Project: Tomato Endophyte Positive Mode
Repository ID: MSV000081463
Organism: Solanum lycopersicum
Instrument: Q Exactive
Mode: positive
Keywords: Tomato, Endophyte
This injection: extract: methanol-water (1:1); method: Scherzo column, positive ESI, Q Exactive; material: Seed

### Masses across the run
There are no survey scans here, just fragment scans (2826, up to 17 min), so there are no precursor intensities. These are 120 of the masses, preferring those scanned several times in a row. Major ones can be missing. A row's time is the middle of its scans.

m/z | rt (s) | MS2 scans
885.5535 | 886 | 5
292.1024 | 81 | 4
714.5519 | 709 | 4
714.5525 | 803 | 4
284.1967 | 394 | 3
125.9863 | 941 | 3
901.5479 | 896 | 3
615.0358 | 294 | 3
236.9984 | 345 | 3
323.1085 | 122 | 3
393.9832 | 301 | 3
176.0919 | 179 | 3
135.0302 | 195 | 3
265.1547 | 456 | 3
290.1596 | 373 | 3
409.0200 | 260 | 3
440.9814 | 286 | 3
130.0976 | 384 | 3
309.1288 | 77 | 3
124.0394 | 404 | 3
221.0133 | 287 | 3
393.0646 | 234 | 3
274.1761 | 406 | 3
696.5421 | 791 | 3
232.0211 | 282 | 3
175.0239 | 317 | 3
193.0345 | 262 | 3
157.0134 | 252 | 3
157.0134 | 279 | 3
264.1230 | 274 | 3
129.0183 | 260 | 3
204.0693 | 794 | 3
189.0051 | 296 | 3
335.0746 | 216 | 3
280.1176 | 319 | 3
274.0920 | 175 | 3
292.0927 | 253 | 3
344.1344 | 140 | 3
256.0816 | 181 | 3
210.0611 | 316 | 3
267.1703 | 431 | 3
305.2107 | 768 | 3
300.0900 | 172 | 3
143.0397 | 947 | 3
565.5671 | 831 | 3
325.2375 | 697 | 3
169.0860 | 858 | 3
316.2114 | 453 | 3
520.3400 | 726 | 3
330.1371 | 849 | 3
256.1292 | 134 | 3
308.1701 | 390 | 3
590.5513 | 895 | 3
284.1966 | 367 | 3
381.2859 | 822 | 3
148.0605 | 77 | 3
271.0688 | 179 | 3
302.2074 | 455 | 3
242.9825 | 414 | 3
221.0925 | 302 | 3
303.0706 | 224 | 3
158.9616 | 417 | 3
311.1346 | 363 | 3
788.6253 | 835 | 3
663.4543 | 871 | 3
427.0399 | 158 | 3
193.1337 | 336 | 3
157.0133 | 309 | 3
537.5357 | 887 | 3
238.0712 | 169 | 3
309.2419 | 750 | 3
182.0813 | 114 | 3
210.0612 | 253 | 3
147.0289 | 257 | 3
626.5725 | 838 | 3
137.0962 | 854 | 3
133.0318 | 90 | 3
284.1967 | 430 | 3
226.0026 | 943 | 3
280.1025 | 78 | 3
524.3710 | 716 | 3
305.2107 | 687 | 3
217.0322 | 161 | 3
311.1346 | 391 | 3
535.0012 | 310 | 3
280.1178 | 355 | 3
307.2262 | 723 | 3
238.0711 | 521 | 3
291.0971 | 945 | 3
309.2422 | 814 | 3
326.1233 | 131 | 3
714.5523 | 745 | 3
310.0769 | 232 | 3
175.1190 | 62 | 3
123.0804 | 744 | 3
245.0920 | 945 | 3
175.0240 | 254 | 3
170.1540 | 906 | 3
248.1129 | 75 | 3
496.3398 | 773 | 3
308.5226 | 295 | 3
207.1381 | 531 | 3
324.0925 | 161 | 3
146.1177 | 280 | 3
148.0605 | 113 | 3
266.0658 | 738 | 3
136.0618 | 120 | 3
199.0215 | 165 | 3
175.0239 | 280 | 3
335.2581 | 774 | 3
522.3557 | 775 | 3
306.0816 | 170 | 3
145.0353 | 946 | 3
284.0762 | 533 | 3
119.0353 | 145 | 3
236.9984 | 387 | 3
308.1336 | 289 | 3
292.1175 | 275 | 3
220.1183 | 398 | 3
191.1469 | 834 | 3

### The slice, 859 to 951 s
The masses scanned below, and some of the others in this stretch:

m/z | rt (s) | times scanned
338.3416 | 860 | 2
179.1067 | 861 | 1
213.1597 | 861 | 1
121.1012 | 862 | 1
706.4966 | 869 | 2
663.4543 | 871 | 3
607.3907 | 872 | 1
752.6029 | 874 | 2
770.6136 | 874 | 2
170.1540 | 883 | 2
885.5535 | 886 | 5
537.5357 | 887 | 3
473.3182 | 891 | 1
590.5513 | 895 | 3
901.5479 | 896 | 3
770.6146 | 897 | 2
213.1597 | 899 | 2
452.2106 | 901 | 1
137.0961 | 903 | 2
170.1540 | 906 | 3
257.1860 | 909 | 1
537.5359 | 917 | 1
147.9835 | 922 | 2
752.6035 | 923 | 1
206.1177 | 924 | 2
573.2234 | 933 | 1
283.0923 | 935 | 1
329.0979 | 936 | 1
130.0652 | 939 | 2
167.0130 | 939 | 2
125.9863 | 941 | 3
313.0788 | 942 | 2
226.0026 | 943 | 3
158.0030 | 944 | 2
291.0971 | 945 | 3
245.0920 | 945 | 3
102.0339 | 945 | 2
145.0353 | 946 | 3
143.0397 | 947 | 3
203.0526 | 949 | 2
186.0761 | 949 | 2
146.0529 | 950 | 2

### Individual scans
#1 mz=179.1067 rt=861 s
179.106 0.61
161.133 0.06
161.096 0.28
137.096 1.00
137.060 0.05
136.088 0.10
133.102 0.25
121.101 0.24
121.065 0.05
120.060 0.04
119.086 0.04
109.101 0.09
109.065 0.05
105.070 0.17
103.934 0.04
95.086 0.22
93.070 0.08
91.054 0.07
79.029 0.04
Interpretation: Ion formula C11H15O2+; adduct and structure open. Estimated probability 1.00. Class: Organooxygen compounds.
Annotated peaks: 179.106 = C11H15O2+ (precursor); 161.096 = C11H13O+ loss of H2O; 137.096 = C9H13O+ loss of C2H2O; 137.060 = C8H9O2+ loss of C3H6; 133.102 = C10H13+ loss of CH2O2; 121.101 = C9H13+ loss of C2H2O2; 121.065 = C8H9O+ loss of C3H6O; 119.086 = C9H11+ loss of C2H4O2; 109.101 = C8H13+ loss of C3H2O2; 109.065 = C7H9O+ loss of C4H6O; 105.070 = C8H9+ loss of C3H6O2; 95.086 = C7H11+ loss of C4H4O2; 93.070 = C7H9+ loss of C4H6O2; 91.054 = C7H7+ loss of C4H8O2

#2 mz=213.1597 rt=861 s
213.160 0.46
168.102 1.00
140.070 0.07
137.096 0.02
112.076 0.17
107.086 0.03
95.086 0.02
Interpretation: Ion formula C11H21N2O2+; adduct and structure open. Estimated probability 1.00.
Annotated peaks: 213.160 = C11H21N2O2+ (precursor); 168.102 = C9H14NO2+ loss of C2H7N; 140.070 = C7H10NO2+ loss of C4H11N; 112.076 = C6H10NO+

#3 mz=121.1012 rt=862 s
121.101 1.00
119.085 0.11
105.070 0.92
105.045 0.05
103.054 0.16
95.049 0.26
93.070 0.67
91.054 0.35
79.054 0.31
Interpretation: Ion formula C9H13+; adduct and structure open. Possibly formed in the source. Estimated probability 1.00.
Annotated peaks: 121.101 = C9H13+ (precursor); 105.070 = C8H9+ loss of CH4; 93.070 = C7H9+ loss of C2H4; 91.054 = C7H7+ loss of C2H6; 79.054 = C6H7+ loss of C3H6

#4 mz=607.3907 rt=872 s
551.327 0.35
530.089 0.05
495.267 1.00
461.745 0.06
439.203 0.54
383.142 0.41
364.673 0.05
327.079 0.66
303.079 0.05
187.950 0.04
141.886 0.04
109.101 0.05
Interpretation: Likely formula C38H55O4P ([M+H]+, ion C38H56O4P+). Estimated probability 0.84.
Annotated peaks: 495.267 = C30H40O4P+; 439.203 = C26H32O4P+; 383.142 = C22H24O4P+; 327.079 = C18H16O4P+; 303.079 = C16H16O4P+; 109.101 = C8H13+
Candidates for C38H55O4P [M+H]+, with the chance of each: CC(C)(C)c1ccc(OP(=O)(Oc2ccc(C(C)(C)C)cc2C(C)(C)C)Oc2ccc(C(C)(C)C)cc2C(C)(C)C)cc1 (in silico) 16%; (2-tert-butylphenyl) bis(2,4-ditert-butylphenyl) phosphate, CC(C)(C)c1ccc(OP(=O)(Oc2ccccc2C(C)(C)C)Oc2ccc(C(C)(C)C)cc2C(C)(C)C)c(C(C)(C)C)c1 4%; none of these 80%

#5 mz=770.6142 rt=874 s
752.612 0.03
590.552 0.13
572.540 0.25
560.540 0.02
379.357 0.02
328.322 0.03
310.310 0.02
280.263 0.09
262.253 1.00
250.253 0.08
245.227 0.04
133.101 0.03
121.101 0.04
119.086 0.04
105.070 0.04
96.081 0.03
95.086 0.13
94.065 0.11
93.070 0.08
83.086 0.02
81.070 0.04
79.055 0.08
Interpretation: [M+H]+ of HexCer 38:2;O3, C44H83NO9. Estimated probability 0.93.
Annotated peaks: 590.552 = C38H72NO3+; 572.540 = C38H70NO2+; 280.263 = C18H34NO+; 262.253 = C18H32N+; 250.253 = C17H32N+; 245.227 = C18H29+; 119.086 = C9H11+; 95.086 = C7H11+; 94.065 = C6H8N+; 93.070 = C7H9+; 79.055 = C6H7+

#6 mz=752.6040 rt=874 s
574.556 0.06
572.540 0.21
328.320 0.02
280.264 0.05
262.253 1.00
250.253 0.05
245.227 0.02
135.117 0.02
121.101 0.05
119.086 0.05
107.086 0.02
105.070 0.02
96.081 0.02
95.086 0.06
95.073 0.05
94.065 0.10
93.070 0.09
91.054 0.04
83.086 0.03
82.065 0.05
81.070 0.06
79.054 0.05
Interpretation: Appears at about the same time as scan 5, and the two masses fit one molecule, C44H83NO9, as [M+H]+ there and [M+H-H2O]+ here. That would make the ion C44H82NO8+.
Annotated peaks: 574.556 = C38H72NO2+; 572.540 = C38H70NO2+; 280.264 = C18H34NO+; 262.253 = C18H32N+; 250.253 = C17H32N+; 121.101 = C9H13+; 119.086 = C9H11+; 95.086 = C7H11+; 94.065 = C6H8N+; 93.070 = C7H9+; 91.054 = C7H7+; 82.065 = C5H8N+; 81.070 = C6H9+; 79.054 = C6H7+

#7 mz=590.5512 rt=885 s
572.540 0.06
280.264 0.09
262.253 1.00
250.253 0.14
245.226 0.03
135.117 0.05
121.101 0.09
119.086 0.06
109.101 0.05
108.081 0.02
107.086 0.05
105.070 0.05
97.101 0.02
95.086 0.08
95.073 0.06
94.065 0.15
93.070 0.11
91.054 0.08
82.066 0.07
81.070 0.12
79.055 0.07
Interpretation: Likely formula C38H71NO3 ([M+H]+, ion C38H72NO3+). Estimated probability 0.97. Class: Fatty Acyls.
Annotated peaks: 572.540 = C38H70NO2+ loss of H2O; 280.264 = C18H34NO+; 262.253 = C18H32N+; 250.253 = C17H32N+; 135.117 = C10H15+; 121.101 = C9H13+; 119.086 = C9H11+; 109.101 = C8H13+; 107.086 = C8H11+; 105.070 = C8H9+; 95.086 = C7H11+; 94.065 = C6H8N+; 93.070 = C7H9+; 91.054 = C7H7+; 82.066 = C5H8N+; 81.070 = C6H9+; 79.055 = C6H7+

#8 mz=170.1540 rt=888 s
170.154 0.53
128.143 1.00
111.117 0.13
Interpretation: Likely formula C10H19NO ([M+H]+, ion C10H20NO+). Estimated probability 0.93.
Annotated peaks: 170.154 = C10H20NO+ (precursor); 128.143 = C8H18N+ loss of C2H2O; 111.117 = C8H15+ loss of C2H5NO

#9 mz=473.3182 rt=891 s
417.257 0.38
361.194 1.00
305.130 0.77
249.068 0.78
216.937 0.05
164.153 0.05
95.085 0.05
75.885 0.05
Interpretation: Likely formula C29H45O3P ([M+H]+, ion C29H46O3P+). Estimated probability 0.91. Class: Benzene and substituted derivatives.
Annotated peaks: 417.257 = C25H38O3P+ loss of C4H8; 361.194 = C21H30O3P+; 305.130 = C17H22O3P+; 249.068 = C13H14O3P+; 95.085 = C7H11+
Candidates for C29H45O3P [M+H]+, with the chance of each: CC(C)(C)c1ccc(OP(C)(=O)Oc2ccc(C(C)(C)C)cc2C(C)(C)C)c(C(C)(C)C)c1 25%; bis(2,4-ditert-butylphenyl) methyl phosphite, COP(Oc1ccc(C(C)(C)C)cc1C(C)(C)C)Oc1ccc(C(C)(C)C)cc1C(C)(C)C 14%; Cc1cc(C(C)(C)C)c(OP(O)Oc2ccc(C(C)(C)C)cc2C(C)(C)C)c(C(C)(C)C)c1 11%; none of these 50%

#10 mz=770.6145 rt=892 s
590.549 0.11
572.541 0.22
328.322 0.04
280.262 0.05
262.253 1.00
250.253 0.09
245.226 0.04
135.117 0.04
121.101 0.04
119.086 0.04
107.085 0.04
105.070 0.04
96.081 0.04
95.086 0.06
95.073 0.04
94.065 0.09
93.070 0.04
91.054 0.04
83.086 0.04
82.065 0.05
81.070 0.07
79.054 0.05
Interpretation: [M+H]+ of HexCer 38:2;O3, C44H83NO9. Estimated probability 0.93.
Annotated peaks: 590.549 = C38H72NO3+; 572.541 = C38H70NO2+; 262.253 = C18H32N+; 250.253 = C17H32N+; 121.101 = C9H13+; 107.085 = C8H11+; 95.086 = C7H11+; 94.065 = C6H8N+; 93.070 = C7H9+; 91.054 = C7H7+; 82.065 = C5H8N+; 81.070 = C6H9+; 79.054 = C6H7+

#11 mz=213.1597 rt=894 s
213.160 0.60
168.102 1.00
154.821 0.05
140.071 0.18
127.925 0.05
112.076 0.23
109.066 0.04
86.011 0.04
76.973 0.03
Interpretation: Likely formula C11H20N2O2 ([M+H]+, ion C11H21N2O2+). Estimated probability 0.97.
Annotated peaks: 213.160 = C11H21N2O2+ (precursor); 168.102 = C9H14NO2+ loss of C2H7N; 140.071 = C7H10NO2+ loss of C4H11N; 112.076 = C6H10NO+; 109.066 = C7H9O+

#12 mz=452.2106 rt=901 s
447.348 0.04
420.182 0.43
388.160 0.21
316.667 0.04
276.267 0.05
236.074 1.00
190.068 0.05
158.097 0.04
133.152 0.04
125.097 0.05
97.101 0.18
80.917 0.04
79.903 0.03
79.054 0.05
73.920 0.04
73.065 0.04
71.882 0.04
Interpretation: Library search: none. No formula scored well. Low-mass fragments fit 125.097 C8H13O+, 97.101 C7H13+, 79.054 C6H7+.

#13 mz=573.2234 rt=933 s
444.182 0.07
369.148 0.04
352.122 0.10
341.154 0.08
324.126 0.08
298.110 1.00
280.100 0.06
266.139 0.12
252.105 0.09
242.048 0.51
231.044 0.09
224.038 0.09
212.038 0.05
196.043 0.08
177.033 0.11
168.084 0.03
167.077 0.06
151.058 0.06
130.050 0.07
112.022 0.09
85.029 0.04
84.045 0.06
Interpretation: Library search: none. No formula scored well. Low-mass fragments fit 130.050 C5H8NO3+, 84.045 C4H6NO+.

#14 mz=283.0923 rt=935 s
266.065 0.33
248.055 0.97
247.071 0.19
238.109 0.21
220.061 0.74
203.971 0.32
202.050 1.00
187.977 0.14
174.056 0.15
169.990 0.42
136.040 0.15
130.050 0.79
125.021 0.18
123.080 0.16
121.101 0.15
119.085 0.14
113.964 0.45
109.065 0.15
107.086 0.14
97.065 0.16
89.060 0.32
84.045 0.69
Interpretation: Likely formula C12H14N2O6 ([M+H]+, ion C12H15N2O6+). Estimated probability 0.89. Class: Carboxylic acids and derivatives.
Annotated peaks: 266.065 = C12H12NO6+ loss of NH3; 248.055 = C12H10NO5+ loss of H2O + NH3; 247.071 = C12H11N2O4+ loss of 2 H2O; 220.061 = C11H10NO4+ loss of CH5NO2; 202.050 = C11H8NO3+; 174.056 = C10H8NO2+; 136.040 = C7H6NO2+; 130.050 = C5H8NO3+; 123.080 = C8H11O+; 121.101 = C9H13+; 119.085 = C9H11+; 109.065 = C7H9O+; 107.086 = C8H11+; 97.065 = C6H9O+; 89.060 = C4H9O2+; 84.045 = C4H6NO+
Candidates for C12H14N2O6 [M+H]+, with the chance of each: NC(=O)CCC(Nc1c(O)cccc1C(=O)O)C(=O)O (in silico) 14%; NC(=O)CCC(Nc1cc(C(=O)O)ccc1O)C(=O)O (in silico) 7%; none of these 79%

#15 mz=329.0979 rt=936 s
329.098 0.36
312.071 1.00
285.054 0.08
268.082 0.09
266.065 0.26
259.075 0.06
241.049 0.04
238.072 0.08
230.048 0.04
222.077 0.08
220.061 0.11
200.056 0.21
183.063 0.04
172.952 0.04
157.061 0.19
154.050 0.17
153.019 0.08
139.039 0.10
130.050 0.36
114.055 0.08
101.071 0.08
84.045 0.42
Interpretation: Likely formula C13H16N2O8 ([M+H]+, ion C13H17N2O8+). Estimated probability 0.97. Class: Carboxylic acids and derivatives.
Annotated peaks: 329.098 = C13H17N2O8+ (precursor); 312.071 = C13H14NO8+ loss of NH3; 268.082 = C12H14NO6+ loss of CH3NO2; 266.065 = C12H12NO6+ loss of CH5NO2; 238.072 = C11H12NO5+ loss of C2H5NO3; 222.077 = C11H12NO4+; 220.061 = C11H10NO4+; 200.056 = C8H10NO5+; 157.061 = C6H9N2O3+; 154.050 = C7H8NO3+; 153.019 = C7H5O4+; 139.039 = C7H7O3+; 130.050 = C5H8NO3+; 114.055 = C5H8NO2+; 101.071 = C4H9N2O+; 84.045 = C4H6NO+

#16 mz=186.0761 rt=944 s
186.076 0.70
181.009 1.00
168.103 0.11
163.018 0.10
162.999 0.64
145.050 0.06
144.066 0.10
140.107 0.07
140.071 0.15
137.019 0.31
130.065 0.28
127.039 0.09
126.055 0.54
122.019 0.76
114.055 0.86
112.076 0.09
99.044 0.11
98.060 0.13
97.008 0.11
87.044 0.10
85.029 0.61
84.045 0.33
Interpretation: Ion formula C8H12NO4+; adduct and structure open.

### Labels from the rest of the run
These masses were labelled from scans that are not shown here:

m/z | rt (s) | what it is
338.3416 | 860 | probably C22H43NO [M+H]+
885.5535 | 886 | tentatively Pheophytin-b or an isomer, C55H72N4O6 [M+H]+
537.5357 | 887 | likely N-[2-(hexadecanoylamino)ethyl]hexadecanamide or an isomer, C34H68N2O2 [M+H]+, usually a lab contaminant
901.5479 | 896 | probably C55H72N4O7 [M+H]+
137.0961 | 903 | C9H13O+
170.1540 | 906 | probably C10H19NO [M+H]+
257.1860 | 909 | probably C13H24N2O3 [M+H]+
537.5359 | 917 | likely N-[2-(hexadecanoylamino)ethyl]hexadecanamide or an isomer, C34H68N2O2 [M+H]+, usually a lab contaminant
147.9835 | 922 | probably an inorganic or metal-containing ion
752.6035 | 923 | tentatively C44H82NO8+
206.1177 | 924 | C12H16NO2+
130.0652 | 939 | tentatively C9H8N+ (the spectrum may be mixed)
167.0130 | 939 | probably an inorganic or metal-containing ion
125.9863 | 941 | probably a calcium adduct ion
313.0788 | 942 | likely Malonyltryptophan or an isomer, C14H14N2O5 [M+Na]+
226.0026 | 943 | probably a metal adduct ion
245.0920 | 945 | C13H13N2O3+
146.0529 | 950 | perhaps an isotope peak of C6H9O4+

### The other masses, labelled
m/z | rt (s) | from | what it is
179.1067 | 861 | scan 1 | C11H15O2+
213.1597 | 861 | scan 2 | C11H21N2O2+
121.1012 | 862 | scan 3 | C9H13+
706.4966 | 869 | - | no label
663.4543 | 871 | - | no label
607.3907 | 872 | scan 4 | probably C38H55O4P [M+H]+
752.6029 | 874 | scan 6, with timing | probably [M+H-H2O]+ of the molecule that gives 770.6136 (HexCer 38:2;O3)
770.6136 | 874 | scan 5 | HexCer 38:2;O3, C44H83NO9 [M+H]+
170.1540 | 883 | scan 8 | probably C10H19NO [M+H]+
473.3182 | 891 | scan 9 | probably C29H45O3P [M+H]+
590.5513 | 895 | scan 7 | probably C38H71NO3 [M+H]+
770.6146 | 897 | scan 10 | HexCer 38:2;O3, C44H83NO9 [M+H]+
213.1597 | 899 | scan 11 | probably C11H20N2O2 [M+H]+
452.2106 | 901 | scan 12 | no label
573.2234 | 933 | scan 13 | no label
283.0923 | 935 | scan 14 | probably C12H14N2O6 [M+H]+
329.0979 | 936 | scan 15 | probably C13H16N2O8 [M+H]+
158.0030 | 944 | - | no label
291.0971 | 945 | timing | probably [M+H]+ of the molecule that gives 313.0788 (likely Malonyltryptophan or an isomer)
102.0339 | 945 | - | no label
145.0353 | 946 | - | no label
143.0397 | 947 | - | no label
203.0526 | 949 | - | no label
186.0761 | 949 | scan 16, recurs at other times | probably C8H12NO4+ (perhaps background, or a peak's tail)

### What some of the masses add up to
- At 874 s, 2 masses probably come from one molecule, HexCer 38:2;O3 (C44H83NO9): 770.6136 [M+H]+ and 752.6029 [M+H-H2O]+.
- At 942 s, 2 masses probably come from one molecule, likely Malonyltryptophan or an isomer (C14H14N2O5): 313.0788 [M+Na]+ and 291.0971 [M+H]+.